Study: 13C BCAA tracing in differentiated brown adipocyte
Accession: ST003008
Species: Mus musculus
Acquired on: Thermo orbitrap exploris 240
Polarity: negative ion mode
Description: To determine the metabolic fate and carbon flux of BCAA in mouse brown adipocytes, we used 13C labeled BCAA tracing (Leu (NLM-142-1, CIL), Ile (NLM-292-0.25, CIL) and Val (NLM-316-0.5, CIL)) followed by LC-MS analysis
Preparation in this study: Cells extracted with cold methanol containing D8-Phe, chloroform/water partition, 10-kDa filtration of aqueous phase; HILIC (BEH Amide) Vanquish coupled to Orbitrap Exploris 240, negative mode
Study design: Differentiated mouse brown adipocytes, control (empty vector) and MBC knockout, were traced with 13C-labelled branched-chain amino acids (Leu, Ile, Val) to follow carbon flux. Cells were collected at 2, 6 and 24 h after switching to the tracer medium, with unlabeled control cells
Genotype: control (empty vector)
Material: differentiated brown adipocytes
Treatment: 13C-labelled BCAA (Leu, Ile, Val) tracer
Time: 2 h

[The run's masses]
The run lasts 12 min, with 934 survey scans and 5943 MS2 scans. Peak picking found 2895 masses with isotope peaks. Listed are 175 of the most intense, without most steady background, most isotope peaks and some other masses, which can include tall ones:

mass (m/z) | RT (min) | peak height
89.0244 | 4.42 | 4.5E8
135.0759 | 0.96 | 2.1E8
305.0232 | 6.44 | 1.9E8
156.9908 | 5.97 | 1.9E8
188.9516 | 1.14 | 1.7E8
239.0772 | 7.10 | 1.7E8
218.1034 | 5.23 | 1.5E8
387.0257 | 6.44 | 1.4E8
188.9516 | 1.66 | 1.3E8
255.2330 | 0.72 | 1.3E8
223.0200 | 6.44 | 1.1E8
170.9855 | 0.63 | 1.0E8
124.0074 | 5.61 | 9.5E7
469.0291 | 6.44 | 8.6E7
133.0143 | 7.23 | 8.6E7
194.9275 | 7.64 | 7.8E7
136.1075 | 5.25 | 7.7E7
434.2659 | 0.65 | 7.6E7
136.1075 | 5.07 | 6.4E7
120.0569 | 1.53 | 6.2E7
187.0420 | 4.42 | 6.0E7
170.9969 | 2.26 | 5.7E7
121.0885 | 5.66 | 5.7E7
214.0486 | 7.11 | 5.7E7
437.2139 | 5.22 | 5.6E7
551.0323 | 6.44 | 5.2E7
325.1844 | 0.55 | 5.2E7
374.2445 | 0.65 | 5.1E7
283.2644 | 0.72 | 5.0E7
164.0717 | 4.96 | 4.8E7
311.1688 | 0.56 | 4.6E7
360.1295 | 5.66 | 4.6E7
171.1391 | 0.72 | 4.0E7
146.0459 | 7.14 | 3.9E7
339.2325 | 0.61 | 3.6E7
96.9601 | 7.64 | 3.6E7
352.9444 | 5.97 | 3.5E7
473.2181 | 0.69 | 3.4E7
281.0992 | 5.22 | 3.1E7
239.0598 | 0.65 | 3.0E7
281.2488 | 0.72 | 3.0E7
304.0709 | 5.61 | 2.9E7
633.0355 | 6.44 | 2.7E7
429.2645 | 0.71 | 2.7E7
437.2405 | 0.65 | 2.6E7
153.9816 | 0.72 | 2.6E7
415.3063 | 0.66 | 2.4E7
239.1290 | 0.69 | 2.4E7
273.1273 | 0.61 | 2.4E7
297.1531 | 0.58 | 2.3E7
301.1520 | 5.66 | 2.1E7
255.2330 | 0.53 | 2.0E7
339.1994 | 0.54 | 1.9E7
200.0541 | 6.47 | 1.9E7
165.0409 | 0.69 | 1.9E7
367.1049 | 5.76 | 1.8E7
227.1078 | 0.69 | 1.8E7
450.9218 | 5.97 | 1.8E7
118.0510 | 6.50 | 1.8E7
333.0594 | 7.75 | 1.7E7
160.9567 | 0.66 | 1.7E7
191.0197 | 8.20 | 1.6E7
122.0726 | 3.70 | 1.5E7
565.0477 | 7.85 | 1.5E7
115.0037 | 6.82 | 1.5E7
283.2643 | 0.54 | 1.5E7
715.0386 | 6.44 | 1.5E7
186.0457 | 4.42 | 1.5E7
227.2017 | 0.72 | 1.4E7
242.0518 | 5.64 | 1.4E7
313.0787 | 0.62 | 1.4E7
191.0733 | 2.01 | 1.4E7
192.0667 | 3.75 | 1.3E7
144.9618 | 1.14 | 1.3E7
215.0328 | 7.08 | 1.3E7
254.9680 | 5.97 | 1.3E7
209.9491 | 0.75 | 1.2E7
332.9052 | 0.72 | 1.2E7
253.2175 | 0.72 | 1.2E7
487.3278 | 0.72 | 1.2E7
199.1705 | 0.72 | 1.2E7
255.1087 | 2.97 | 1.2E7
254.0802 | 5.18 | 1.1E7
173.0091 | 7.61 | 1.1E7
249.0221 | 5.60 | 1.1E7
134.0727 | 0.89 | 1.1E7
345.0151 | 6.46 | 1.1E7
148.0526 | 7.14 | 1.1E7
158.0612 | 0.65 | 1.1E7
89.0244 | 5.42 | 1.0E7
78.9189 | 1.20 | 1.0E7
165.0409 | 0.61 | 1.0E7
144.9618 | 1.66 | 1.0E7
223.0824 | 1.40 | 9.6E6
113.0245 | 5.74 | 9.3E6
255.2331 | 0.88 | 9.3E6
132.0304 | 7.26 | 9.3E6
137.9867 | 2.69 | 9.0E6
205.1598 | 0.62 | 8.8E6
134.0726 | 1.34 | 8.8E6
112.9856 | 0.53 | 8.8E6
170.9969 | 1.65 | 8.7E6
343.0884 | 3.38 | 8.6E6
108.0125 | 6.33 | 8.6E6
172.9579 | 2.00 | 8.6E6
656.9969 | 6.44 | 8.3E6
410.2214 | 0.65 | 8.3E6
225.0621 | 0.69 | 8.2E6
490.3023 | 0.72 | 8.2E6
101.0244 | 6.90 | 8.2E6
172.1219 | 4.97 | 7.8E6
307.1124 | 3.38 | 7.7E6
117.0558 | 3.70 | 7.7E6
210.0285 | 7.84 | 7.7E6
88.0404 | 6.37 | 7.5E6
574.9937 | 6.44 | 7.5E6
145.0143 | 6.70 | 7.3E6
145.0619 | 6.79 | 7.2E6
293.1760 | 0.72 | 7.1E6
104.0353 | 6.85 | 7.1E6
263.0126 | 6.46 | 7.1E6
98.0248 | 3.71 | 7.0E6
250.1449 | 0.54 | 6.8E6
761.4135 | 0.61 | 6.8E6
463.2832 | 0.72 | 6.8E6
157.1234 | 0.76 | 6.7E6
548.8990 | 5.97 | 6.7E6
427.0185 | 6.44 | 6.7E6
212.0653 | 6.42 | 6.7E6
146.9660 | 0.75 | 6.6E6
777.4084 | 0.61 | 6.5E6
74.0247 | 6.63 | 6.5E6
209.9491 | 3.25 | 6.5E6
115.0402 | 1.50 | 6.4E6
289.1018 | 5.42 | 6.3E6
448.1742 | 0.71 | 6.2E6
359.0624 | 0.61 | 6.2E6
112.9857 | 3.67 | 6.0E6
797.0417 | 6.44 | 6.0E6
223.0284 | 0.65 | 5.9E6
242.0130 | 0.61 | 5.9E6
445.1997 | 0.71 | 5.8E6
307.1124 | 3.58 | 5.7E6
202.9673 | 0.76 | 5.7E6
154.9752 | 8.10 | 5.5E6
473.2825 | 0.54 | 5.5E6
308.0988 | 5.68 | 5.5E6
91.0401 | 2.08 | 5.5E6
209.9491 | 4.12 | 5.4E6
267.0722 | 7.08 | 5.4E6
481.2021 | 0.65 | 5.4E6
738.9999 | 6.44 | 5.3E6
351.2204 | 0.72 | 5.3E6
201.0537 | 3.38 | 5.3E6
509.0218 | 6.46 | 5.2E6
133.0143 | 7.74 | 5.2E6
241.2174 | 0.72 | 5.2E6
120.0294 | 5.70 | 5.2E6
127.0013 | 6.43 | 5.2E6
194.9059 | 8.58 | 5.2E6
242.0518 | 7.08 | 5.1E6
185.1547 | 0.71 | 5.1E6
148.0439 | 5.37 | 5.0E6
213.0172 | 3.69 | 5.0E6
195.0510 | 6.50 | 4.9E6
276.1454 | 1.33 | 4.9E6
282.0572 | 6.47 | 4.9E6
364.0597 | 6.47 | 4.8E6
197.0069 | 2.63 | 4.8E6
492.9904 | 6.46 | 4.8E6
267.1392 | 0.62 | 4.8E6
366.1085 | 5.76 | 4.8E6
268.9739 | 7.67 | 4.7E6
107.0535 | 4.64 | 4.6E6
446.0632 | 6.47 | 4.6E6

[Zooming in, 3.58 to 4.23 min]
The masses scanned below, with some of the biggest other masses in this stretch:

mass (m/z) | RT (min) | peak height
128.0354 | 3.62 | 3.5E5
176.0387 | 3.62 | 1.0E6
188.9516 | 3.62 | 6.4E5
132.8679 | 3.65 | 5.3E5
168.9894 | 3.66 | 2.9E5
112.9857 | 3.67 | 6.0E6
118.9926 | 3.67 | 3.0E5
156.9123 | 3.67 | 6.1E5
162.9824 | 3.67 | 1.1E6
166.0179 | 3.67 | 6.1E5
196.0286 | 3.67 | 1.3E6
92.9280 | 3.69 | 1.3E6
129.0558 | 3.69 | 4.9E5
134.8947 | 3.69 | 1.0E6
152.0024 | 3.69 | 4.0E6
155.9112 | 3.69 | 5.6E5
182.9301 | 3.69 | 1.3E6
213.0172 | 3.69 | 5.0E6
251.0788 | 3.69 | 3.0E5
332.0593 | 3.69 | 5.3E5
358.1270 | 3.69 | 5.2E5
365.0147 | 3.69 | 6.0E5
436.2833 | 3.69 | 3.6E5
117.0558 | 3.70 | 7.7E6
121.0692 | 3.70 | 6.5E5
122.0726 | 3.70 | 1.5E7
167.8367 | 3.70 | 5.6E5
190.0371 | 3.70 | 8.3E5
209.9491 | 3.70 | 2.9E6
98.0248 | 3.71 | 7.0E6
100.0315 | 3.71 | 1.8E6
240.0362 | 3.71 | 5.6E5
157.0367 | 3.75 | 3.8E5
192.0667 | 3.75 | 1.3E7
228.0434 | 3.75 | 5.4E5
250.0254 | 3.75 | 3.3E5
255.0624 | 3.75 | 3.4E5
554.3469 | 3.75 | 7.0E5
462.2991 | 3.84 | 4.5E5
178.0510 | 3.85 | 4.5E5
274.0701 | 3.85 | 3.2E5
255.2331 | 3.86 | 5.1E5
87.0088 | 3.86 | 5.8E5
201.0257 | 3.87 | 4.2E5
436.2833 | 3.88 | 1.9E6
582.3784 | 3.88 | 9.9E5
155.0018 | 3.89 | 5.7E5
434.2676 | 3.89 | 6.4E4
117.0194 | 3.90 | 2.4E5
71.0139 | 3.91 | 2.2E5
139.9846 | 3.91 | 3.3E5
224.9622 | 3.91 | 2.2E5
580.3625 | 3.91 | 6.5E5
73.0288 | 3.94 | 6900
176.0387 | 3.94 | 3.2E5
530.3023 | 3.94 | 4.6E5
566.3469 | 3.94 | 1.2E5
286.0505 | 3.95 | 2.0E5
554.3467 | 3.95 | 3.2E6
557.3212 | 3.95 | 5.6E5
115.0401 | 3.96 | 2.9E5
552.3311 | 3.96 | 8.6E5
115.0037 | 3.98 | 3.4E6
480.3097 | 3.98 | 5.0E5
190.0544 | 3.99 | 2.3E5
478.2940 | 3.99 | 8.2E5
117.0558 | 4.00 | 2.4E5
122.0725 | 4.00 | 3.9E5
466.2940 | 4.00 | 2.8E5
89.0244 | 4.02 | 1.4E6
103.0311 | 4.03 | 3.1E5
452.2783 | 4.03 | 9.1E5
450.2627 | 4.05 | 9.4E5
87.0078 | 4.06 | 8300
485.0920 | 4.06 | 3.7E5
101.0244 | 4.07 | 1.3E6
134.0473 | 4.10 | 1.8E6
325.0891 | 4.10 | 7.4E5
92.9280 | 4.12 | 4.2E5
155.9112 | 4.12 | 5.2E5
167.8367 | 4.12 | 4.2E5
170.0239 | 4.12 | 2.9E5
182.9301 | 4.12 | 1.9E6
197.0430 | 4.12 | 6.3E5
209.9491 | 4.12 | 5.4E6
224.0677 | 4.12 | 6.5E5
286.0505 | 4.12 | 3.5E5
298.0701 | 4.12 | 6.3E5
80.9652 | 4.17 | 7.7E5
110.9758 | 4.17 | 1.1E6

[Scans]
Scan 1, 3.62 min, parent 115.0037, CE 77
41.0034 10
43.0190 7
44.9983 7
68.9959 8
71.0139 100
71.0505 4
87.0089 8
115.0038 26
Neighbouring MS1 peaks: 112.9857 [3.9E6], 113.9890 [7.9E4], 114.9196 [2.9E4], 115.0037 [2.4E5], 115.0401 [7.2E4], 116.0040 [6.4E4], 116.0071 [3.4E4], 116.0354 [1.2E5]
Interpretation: Ion formula C4H3O4-; adduct and structure open. Confidence 1.00.
Fragment ions:
41.0034 = C2HO- loss of C2H2O3
43.0190 = C2H3O- loss of C2O3
44.9983 = CHO2- loss of C3H2O2
71.0139 = C3H3O2- loss of CO2
87.0089 = C3H3O3- loss of CO
115.0038 = precursor

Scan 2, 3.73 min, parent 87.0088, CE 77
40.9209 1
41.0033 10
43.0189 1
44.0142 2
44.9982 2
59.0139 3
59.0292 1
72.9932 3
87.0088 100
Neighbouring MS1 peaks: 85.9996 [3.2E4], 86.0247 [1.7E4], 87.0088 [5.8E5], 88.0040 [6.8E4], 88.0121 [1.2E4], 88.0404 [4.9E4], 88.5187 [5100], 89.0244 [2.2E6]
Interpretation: Ion formula C3H3O3-; adduct and structure open. Confidence 1.00.
Fragment ions:
41.0033 = C2HO- loss of CH2O2
43.0189 = C2H3O- loss of CO2
44.9982 = CHO2- loss of C2H2O
59.0139 = C2H3O2- loss of CO
72.9932 = C2HO3- loss of CH2
87.0088 = precursor

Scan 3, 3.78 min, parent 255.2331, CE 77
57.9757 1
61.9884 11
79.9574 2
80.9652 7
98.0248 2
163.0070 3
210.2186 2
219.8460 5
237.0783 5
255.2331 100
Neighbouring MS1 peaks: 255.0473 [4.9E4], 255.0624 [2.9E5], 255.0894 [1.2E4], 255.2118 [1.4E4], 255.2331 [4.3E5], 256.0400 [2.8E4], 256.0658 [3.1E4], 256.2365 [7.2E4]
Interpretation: Tentative composition C16H31O2-.

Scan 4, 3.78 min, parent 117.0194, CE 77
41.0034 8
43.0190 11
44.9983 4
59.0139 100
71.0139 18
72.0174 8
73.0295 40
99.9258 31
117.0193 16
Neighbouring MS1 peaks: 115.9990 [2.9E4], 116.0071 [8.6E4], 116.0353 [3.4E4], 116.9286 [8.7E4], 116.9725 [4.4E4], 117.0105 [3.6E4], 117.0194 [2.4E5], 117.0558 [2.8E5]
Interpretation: Ion formula C4H5O4-; adduct and structure open. Confidence 1.00.
Fragment ions:
41.0034 = C2HO- loss of C2H4O3
43.0190 = C2H3O- loss of C2H2O3
59.0139 = C2H3O2- loss of C2H2O2
71.0139 = C3H3O2- loss of CH2O2
73.0295 = C3H5O2- loss of CO2
117.0193 = precursor

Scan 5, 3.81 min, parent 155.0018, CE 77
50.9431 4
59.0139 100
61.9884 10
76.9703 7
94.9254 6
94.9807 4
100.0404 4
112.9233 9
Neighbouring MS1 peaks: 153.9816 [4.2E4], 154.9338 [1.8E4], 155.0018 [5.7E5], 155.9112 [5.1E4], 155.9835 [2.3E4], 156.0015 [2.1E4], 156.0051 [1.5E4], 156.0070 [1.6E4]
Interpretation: Tentative composition C3H7O5S-. This scan alone may not settle the call. Confidence 0.82.
Fragment ions:
59.0139 = C2H3O2- loss of CH4O3S
76.9703 = CHO2S- loss of C2H6O3
94.9807 = CH3O3S- loss of C2H4O2

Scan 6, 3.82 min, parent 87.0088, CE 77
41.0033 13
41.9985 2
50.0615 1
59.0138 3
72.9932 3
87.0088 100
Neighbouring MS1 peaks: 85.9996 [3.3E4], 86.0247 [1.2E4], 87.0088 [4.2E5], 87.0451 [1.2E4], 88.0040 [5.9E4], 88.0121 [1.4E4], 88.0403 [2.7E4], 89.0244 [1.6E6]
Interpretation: Ion formula C3H3O3-; adduct and structure open. Confidence 1.00.
Fragment ions:
41.0033 = C2HO- loss of CH2O2
59.0138 = C2H3O2- loss of CO
72.9932 = C2HO3- loss of CH2
87.0088 = precursor

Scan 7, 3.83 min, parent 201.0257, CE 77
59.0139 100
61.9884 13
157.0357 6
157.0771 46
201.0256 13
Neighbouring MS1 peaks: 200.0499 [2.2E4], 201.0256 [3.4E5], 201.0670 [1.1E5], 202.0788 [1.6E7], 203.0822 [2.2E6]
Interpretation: Unknown.

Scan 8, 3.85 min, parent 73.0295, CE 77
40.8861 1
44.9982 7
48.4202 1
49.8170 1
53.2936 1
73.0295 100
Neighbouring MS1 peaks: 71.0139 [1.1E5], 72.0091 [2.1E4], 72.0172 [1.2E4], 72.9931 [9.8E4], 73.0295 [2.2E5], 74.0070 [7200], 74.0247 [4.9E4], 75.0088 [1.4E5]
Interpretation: Ion formula C3H5O2-; adduct and structure open. This scan alone may not settle the call. Confidence 0.98.
Chance of each structure for C3H6O2 [M-H]-:
propionate, CCC(=O)O (26%)
other (74%)
Fragment ions:
44.9982 = CHO2- loss of C2H4
73.0295 = precursor

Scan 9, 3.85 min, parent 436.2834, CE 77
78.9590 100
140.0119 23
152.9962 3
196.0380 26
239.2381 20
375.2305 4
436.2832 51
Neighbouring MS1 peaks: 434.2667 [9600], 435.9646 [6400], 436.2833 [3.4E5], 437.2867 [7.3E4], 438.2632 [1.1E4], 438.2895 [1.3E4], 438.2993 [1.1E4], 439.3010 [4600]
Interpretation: Ion formula C21H43NO6P-; adduct and structure open. Confidence 1.00. Class: Glycerophospholipids.
Fragment ions:
78.9590 = O3P-
140.0119 = C2H7NO4P-
196.0380 = C5H11NO5P-
239.2381 = C16H31O- loss of C5H12NO5P
436.2832 = precursor

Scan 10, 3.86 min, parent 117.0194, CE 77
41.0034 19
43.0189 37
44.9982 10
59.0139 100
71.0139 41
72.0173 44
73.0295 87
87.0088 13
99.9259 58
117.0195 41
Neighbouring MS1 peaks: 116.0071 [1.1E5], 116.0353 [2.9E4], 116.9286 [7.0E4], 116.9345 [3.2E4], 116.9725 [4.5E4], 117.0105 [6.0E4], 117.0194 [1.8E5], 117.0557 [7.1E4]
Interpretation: Ion formula C4H5O4-; adduct and structure open. Confidence 1.00.
Fragment ions:
41.0034 = C2HO- loss of C2H4O3
43.0189 = C2H3O- loss of C2H2O3
44.9982 = CHO2- loss of C3H4O2
59.0139 = C2H3O2- loss of C2H2O2
71.0139 = C3H3O2- loss of CH2O2
73.0295 = C3H5O2- loss of CO2
87.0088 = C3H3O3- loss of CH2O
117.0195 = precursor

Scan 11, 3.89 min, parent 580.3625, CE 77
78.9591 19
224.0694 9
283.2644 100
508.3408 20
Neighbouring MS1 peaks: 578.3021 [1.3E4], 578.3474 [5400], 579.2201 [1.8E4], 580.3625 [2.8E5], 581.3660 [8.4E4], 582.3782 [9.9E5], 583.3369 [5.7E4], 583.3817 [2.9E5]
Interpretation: Ion formula C28H55NO9P-; adduct and structure open. Confidence 1.00. Class: Glycerophospholipids.
Fragment ions:
78.9591 = O3P-
224.0694 = C7H15NO5P-
283.2644 = C18H35O2-
508.3408 = C25H51NO7P- loss of C3H4O2

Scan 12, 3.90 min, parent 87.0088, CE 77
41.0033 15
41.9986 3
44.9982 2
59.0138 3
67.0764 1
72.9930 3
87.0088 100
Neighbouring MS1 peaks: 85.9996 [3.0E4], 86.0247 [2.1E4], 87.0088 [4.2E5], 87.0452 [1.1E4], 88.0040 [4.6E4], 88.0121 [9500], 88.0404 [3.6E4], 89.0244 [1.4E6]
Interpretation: Ion formula C3H3O3-; adduct and structure open. Confidence 1.00.
Fragment ions:
41.0033 = C2HO- loss of CH2O2
44.9982 = CHO2- loss of C2H2O
59.0138 = C2H3O2- loss of CO
72.9930 = C2HO3- loss of CH2
87.0088 = precursor

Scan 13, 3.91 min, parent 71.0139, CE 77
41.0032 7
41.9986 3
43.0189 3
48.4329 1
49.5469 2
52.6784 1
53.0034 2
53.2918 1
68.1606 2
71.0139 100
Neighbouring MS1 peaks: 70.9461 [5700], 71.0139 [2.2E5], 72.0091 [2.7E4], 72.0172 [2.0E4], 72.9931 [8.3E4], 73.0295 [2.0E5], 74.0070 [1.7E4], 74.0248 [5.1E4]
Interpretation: Ion formula C3H3O2-; adduct and structure open. Possibly formed in the source. Confidence 1.00.
Fragment ions:
41.0032 = C2HO- loss of CH2O
43.0189 = C2H3O- loss of CO
53.0034 = C3HO- loss of H2O
71.0139 = precursor

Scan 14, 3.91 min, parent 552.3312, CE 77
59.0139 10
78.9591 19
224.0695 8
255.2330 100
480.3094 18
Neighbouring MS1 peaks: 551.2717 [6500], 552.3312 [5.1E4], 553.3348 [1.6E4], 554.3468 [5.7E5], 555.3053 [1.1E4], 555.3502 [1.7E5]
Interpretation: Ion formula C26H51NO9P-; adduct and structure open. Confidence 0.99. Class: Glycerophospholipids.
Fragment ions:
59.0139 = C2H3O2-
78.9591 = O3P-
224.0695 = C7H15NO5P-
255.2330 = C16H31O2-
480.3094 = C23H47NO7P- loss of C3H4O2

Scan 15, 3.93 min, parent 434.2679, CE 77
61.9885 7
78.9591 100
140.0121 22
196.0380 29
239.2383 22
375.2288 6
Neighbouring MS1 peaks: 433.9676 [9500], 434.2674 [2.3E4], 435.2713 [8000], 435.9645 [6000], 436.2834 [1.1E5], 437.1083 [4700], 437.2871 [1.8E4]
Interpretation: A weak lead: LPE O-16:2, C21H42NO6P, [M-H]-. Confidence 0.57.
Fragment ions:
78.9591 = O3P-
140.0121 = C2H7NO4P-
196.0380 = C5H11NO5P-
239.2383 = C16H31O- loss of C5H10NO5P

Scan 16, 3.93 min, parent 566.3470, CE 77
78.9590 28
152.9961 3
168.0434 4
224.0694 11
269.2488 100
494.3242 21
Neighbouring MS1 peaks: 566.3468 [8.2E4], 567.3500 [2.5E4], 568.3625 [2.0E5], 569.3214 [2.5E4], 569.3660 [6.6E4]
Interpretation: A weak lead: PC 19:0;O, C27H54NO9P, [M-H]-. Confidence 0.69.
Fragment ions:
78.9590 = O3P-
224.0694 = C7H15NO5P-
269.2488 = C17H33O2-
494.3242 = C24H49NO7P- loss of C3H4O2

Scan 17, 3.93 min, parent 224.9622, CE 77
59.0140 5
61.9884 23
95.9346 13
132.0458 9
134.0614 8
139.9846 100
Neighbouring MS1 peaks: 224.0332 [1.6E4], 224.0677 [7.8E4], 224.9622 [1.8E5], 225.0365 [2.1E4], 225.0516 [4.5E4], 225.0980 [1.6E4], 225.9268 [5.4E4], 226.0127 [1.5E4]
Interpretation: Likely inorganic or metal-containing ion. Confidence 0.80.

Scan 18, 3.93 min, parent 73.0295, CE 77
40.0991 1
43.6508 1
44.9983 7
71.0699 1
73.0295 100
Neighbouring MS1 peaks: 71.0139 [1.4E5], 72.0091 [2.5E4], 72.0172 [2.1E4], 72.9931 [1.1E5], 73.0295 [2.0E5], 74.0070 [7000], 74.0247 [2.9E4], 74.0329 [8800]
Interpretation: Ion formula C3H5O2-; adduct and structure open. Confidence 1.00.
Fragment ions:
44.9983 = CHO2- loss of C2H4
73.0295 = precursor

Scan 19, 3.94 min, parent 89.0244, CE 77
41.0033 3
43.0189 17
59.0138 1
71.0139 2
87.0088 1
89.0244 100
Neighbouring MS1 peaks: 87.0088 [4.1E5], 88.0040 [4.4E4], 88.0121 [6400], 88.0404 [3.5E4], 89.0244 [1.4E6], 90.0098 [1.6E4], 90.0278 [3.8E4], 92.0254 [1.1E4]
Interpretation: Ion formula C3H5O3-; adduct and structure open. Confidence 1.00.
Fragment ions:
41.0033 = C2HO- loss of CH4O2
43.0189 = C2H3O- loss of CH2O2
59.0138 = C2H3O2- loss of CH2O
71.0139 = C3H3O2- loss of H2O
89.0244 = precursor

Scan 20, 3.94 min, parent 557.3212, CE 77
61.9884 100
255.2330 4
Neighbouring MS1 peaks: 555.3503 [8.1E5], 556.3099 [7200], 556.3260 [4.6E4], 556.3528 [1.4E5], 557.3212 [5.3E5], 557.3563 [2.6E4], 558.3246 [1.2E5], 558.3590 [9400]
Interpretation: Ranked ion formulas (unconfirmed): C24H50N2O10P-, score 0.21.

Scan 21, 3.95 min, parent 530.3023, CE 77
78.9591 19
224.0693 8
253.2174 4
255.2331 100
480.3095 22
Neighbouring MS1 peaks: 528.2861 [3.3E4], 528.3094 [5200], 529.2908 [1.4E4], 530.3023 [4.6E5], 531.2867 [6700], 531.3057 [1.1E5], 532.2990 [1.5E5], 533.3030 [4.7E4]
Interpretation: Probably LPC 16:0, C24H50NO7P, as [M+Cl]-. Confidence 0.85.
Fragment ions:
253.2174 = C16H29O2-
255.2331 = C16H31O2-

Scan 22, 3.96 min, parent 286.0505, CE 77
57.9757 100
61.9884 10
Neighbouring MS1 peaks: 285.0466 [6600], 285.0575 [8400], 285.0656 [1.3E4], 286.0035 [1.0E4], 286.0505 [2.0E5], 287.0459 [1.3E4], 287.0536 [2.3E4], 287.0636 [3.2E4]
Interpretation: Ion formula C10H12N3O5S-; adduct and structure open. Confidence 0.94.
Fragment ions:
57.9757 = CNS-

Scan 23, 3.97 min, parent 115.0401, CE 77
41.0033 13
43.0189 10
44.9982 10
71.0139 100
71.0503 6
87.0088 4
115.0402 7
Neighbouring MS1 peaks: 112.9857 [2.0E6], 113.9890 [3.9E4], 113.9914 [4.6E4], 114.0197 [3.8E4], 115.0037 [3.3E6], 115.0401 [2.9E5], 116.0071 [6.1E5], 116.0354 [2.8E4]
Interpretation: Ion formula C5H7O3-; adduct and structure open. Confidence 1.00.
Fragment ions:
41.0033 = C2HO- loss of C3H6O2
43.0189 = C2H3O- loss of C3H4O2
44.9982 = CHO2- loss of C4H6O
71.0139 = C3H3O2- loss of C2H4O
71.0503 = C4H7O- loss of CO2
115.0402 = precursor

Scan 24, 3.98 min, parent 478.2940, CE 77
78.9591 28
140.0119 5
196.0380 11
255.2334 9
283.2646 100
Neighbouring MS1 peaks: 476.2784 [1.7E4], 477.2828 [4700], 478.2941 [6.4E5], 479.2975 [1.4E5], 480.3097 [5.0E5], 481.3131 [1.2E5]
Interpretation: Tentative composition C23H45NO7P-. Confidence 0.84. Class: Glycerophospholipids.
Fragment ions:
78.9591 = O3P-
140.0119 = C2H7NO4P-
196.0380 = C5H11NO5P-
255.2334 = C16H31O2-
283.2646 = C18H35O2- loss of C5H10NO5P

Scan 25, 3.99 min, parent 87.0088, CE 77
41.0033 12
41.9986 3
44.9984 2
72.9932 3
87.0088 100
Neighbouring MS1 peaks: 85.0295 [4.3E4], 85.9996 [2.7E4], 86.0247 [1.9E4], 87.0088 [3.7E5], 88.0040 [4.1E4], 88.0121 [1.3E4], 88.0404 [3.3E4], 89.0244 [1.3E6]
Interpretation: Ion formula C3H3O3-; adduct and structure open. Confidence 1.00.
Fragment ions:
41.0033 = C2HO- loss of CH2O2
44.9984 = CHO2- loss of C2H2O
72.9932 = C2HO3- loss of CH2
87.0088 = precursor

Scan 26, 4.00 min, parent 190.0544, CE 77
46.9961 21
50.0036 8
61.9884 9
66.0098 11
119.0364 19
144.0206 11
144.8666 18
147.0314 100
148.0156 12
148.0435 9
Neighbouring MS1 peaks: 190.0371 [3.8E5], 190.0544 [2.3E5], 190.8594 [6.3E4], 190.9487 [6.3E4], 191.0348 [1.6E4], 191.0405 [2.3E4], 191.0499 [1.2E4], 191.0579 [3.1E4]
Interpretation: Ion formula C7H12NO3S-; adduct and structure open. The spectrum may be mixed.

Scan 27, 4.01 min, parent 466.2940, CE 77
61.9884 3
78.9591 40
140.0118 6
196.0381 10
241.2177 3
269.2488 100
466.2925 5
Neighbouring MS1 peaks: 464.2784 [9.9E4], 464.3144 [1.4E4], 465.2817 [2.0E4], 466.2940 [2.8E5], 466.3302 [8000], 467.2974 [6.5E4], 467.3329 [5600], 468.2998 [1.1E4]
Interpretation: LPE 17:0, C22H46NO7P, [M-H]-; lysophosphatidylethanolamine by its class-specific fragments.
Fragment ions:
78.9591 = O3P-
140.0118 = C2H7NO4P-
196.0381 = C5H11NO5P-
269.2488 = C17H33O2- loss of C5H12NO5P
466.2925 = precursor

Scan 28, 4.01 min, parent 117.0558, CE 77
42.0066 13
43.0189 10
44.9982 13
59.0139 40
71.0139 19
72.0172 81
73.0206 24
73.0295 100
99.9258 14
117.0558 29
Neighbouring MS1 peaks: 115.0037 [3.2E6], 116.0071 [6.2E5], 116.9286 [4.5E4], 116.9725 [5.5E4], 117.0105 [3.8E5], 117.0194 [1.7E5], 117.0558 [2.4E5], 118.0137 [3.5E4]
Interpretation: Likely formula C5H10O3 ([M-H]-, ion C5H9O3-). Confidence 0.97.
Chance of each structure for C5H10O3 [M-H]-:
3-Hydroxy-2-methyl-[S-(R,R)]-butanoic acid, CC(O)C(C)C(=O)O (35%)
3,4-dihydroxypentan-2-one, CC(=O)C(O)C(C)O (11%)
COC(=O)CC(C)O (11%)
1-ethenoxypropane-1,2-diol, C=COC(O)C(C)O (5%)
other (38%)
Fragment ions:
43.0189 = C2H3O- loss of C3H6O2
44.9982 = CHO2- loss of C4H8O
59.0139 = C2H3O2- loss of C3H6O
71.0139 = C3H3O2- loss of C2H6O
73.0295 = C3H5O2- loss of C2H4O
117.0558 = precursor

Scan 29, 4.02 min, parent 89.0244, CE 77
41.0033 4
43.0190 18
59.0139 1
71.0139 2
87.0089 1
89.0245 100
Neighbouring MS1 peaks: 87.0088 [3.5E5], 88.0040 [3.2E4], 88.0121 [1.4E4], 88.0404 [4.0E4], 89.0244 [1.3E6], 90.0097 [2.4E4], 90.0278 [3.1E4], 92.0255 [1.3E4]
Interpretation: Ion formula C3H5O3-; adduct and structure open. Confidence 1.00.
Fragment ions:
41.0033 = C2HO- loss of CH4O2
43.0190 = C2H3O- loss of CH2O2
59.0139 = C2H3O2- loss of CH2O
71.0139 = C3H3O2- loss of H2O
89.0245 = precursor

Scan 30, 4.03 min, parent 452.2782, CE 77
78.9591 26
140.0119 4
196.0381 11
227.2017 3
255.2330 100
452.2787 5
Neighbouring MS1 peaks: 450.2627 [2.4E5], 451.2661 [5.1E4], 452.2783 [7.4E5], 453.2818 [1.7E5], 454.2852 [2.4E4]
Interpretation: Level 3: LPE 16:0 | C21H44NO7P | [M-H]-.
Fragment ions:
78.9591 = O3P-
140.0119 = C2H7NO4P-
196.0381 = C5H11NO5P-
255.2330 = C16H31O2- loss of C5H12NO5P
452.2787 = precursor

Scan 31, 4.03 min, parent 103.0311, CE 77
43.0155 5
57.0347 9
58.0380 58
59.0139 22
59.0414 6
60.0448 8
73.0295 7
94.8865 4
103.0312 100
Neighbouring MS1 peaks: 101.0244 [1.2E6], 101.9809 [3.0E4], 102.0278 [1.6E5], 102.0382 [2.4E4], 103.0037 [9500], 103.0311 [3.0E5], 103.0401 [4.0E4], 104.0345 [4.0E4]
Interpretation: Ion formula C4H5O3-; adduct and structure open. What was isolated is the M+2 isotope of that ion.

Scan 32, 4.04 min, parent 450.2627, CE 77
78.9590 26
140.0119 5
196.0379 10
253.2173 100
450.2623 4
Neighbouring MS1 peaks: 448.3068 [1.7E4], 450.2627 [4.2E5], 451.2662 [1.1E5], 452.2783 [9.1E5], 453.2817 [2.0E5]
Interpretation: Lipid: LPE 16:1 (C21H42NO7P, [M-H]-). Double-bond position and branching are not determined.
Fragment ions:
78.9590 = O3P-
140.0119 = C2H7NO4P-
196.0379 = C5H11NO5P-
253.2173 = C16H29O2- loss of C5H12NO5P
450.2623 = precursor

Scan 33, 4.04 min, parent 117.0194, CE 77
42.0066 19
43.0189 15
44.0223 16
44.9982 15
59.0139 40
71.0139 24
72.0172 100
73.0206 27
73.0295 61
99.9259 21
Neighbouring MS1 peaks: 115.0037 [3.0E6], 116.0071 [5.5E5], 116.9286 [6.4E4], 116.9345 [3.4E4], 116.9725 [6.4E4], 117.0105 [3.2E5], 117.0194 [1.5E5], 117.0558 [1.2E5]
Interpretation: Losses from the precursor: CO2 to 73.0295. Fragments with one fitting formula: 73.0295 C3H5O2-, 71.0139 C3H3O2-, 59.0139 C2H3O2-, 43.0189 C2H3O-. The spectrum may be mixed.

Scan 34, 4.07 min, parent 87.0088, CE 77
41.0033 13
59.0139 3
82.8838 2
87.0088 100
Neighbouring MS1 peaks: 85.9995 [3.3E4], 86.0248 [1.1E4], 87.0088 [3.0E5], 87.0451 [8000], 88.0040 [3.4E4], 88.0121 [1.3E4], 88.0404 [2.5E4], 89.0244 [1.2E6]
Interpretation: Ion formula C3H3O3-; adduct and structure open. Confidence 1.00.
Fragment ions:
41.0033 = C2HO- loss of CH2O2
59.0139 = C2H3O2- loss of CO
87.0088 = precursor

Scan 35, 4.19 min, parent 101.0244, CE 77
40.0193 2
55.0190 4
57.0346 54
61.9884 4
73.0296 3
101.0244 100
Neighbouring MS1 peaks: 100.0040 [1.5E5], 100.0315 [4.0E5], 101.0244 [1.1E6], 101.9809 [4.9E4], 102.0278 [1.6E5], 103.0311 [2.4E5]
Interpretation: Ion formula C4H5O3-; adduct and structure open. Confidence 1.00.
Fragment ions:
55.0190 = C3H3O- loss of CH2O2
57.0346 = C3H5O- loss of CO2
73.0296 = C3H5O2- loss of CO
101.0244 = precursor

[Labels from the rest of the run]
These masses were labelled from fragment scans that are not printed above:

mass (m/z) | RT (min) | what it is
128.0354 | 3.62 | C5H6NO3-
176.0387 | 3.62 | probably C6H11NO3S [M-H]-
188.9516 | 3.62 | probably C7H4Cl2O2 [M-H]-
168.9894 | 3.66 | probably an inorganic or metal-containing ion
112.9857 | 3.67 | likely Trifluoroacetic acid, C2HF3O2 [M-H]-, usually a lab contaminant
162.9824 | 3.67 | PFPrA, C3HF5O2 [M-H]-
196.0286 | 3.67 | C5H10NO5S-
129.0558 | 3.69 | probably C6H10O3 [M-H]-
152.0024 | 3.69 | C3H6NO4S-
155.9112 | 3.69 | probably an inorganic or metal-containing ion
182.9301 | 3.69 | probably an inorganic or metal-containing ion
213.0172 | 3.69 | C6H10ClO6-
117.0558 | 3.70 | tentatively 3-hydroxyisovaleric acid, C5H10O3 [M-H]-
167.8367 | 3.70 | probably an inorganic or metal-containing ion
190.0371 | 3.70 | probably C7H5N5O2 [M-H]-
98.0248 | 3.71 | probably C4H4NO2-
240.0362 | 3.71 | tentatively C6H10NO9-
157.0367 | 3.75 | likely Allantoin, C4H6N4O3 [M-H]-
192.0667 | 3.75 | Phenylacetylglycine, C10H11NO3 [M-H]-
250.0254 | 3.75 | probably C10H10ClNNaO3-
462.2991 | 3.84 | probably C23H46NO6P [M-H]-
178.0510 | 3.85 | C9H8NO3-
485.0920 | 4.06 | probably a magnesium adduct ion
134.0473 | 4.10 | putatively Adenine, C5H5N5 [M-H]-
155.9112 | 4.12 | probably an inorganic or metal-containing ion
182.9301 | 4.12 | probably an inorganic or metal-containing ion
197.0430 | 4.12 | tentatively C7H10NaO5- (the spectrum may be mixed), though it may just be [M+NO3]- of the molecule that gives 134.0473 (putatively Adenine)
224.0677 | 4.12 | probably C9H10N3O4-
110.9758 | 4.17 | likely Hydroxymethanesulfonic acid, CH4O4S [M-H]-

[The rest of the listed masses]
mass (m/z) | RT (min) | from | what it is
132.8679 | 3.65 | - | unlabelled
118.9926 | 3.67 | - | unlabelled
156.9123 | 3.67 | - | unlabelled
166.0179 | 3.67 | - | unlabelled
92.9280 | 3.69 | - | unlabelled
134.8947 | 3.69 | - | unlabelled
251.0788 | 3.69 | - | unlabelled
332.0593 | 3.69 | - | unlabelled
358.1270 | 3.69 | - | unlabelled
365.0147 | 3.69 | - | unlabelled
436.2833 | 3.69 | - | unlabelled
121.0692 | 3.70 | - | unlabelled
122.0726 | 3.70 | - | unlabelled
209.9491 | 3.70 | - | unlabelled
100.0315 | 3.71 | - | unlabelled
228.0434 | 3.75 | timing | probably [M+Cl]- of the molecule that gives 192.0667 (Phenylacetylglycine)
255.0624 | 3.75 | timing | probably [M+NO3]- of the molecule that gives 192.0667 (Phenylacetylglycine)
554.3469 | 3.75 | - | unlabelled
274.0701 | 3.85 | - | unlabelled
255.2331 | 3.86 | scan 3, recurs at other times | tentatively C16H31O2- (perhaps background, or a peak's tail)
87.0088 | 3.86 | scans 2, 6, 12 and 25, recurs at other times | C3H3O3- (perhaps background, or a peak's tail)
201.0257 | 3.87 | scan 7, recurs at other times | unlabelled (perhaps background, or a peak's tail)
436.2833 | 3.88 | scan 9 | C21H43NO6P-
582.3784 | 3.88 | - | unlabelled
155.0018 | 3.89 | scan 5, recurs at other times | tentatively C3H7O5S- (perhaps background, or a peak's tail)
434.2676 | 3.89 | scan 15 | tentatively LPE O-16:2, C21H42NO6P [M-H]-
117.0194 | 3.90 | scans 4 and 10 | C4H5O4-
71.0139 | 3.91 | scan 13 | C3H3O2-
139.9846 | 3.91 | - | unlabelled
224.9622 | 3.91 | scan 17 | probably an inorganic or metal-containing ion
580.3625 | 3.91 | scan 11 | C28H55NO9P-
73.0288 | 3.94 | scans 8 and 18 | probably C3H5O2-
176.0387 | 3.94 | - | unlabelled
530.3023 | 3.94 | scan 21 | likely LPC 16:0, C24H50NO7P [M+Cl]-
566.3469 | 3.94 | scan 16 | tentatively PC 19:0;O, C27H54NO9P [M-H]-
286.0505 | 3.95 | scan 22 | C10H12N3O5S-
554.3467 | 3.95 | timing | probably [M+CH3COO]- of the molecule that gives 530.3023 (likely LPC 16:0)
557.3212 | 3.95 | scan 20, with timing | probably [M+NO3]- of the molecule that gives 530.3023 (likely LPC 16:0)
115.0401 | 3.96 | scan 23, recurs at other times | C5H7O3- (perhaps background, or a peak's tail)
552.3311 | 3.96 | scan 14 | C26H51NO9P-
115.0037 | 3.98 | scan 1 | C4H3O4-
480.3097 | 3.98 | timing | probably an in-source fragment of the molecule that gives 552.3311 (C26H51NO9P-)
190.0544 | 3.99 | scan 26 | probably C7H12NO3S- (the spectrum may be mixed)
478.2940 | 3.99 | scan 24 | tentatively C23H45NO7P-
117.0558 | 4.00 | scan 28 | probably C5H10O3 [M-H]-
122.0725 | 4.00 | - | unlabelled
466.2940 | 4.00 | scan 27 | LPE 17:0, C22H46NO7P [M-H]-
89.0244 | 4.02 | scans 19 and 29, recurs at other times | C3H5O3- (perhaps background, or a peak's tail)
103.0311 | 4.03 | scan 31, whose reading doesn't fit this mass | unlabelled
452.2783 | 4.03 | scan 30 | LPE 16:0, C21H44NO7P [M-H]-
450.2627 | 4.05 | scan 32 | LPE 16:1, C21H42NO7P [M-H]-
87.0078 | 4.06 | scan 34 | C3H3O3-
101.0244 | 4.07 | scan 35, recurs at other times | C4H5O3- (perhaps background, or a peak's tail)
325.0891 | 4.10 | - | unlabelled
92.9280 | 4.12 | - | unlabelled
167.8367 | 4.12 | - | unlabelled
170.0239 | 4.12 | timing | probably [M+Cl]- of the molecule that gives 134.0473 (putatively Adenine)
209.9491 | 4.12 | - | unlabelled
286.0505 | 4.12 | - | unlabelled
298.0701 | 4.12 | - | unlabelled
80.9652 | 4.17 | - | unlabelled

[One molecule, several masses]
- At 3.75 min, 3 masses probably come from one molecule, Phenylacetylglycine (C10H11NO3): 192.0667 [M-H]-, 228.0434 [M+Cl]- and 255.0624 [M+NO3]-.
- At 3.94 min, 3 masses probably come from one molecule, likely LPC 16:0 (C24H50NO7P): 530.3023 [M+Cl]-, 554.3467 [M+CH3COO]- and 557.3212 [M+NO3]-.
- At 4.10 min, 2 masses probably come from one molecule, putatively Adenine (C5H5N5): 134.0473 [M-H]- and 170.0239 [M+Cl]-.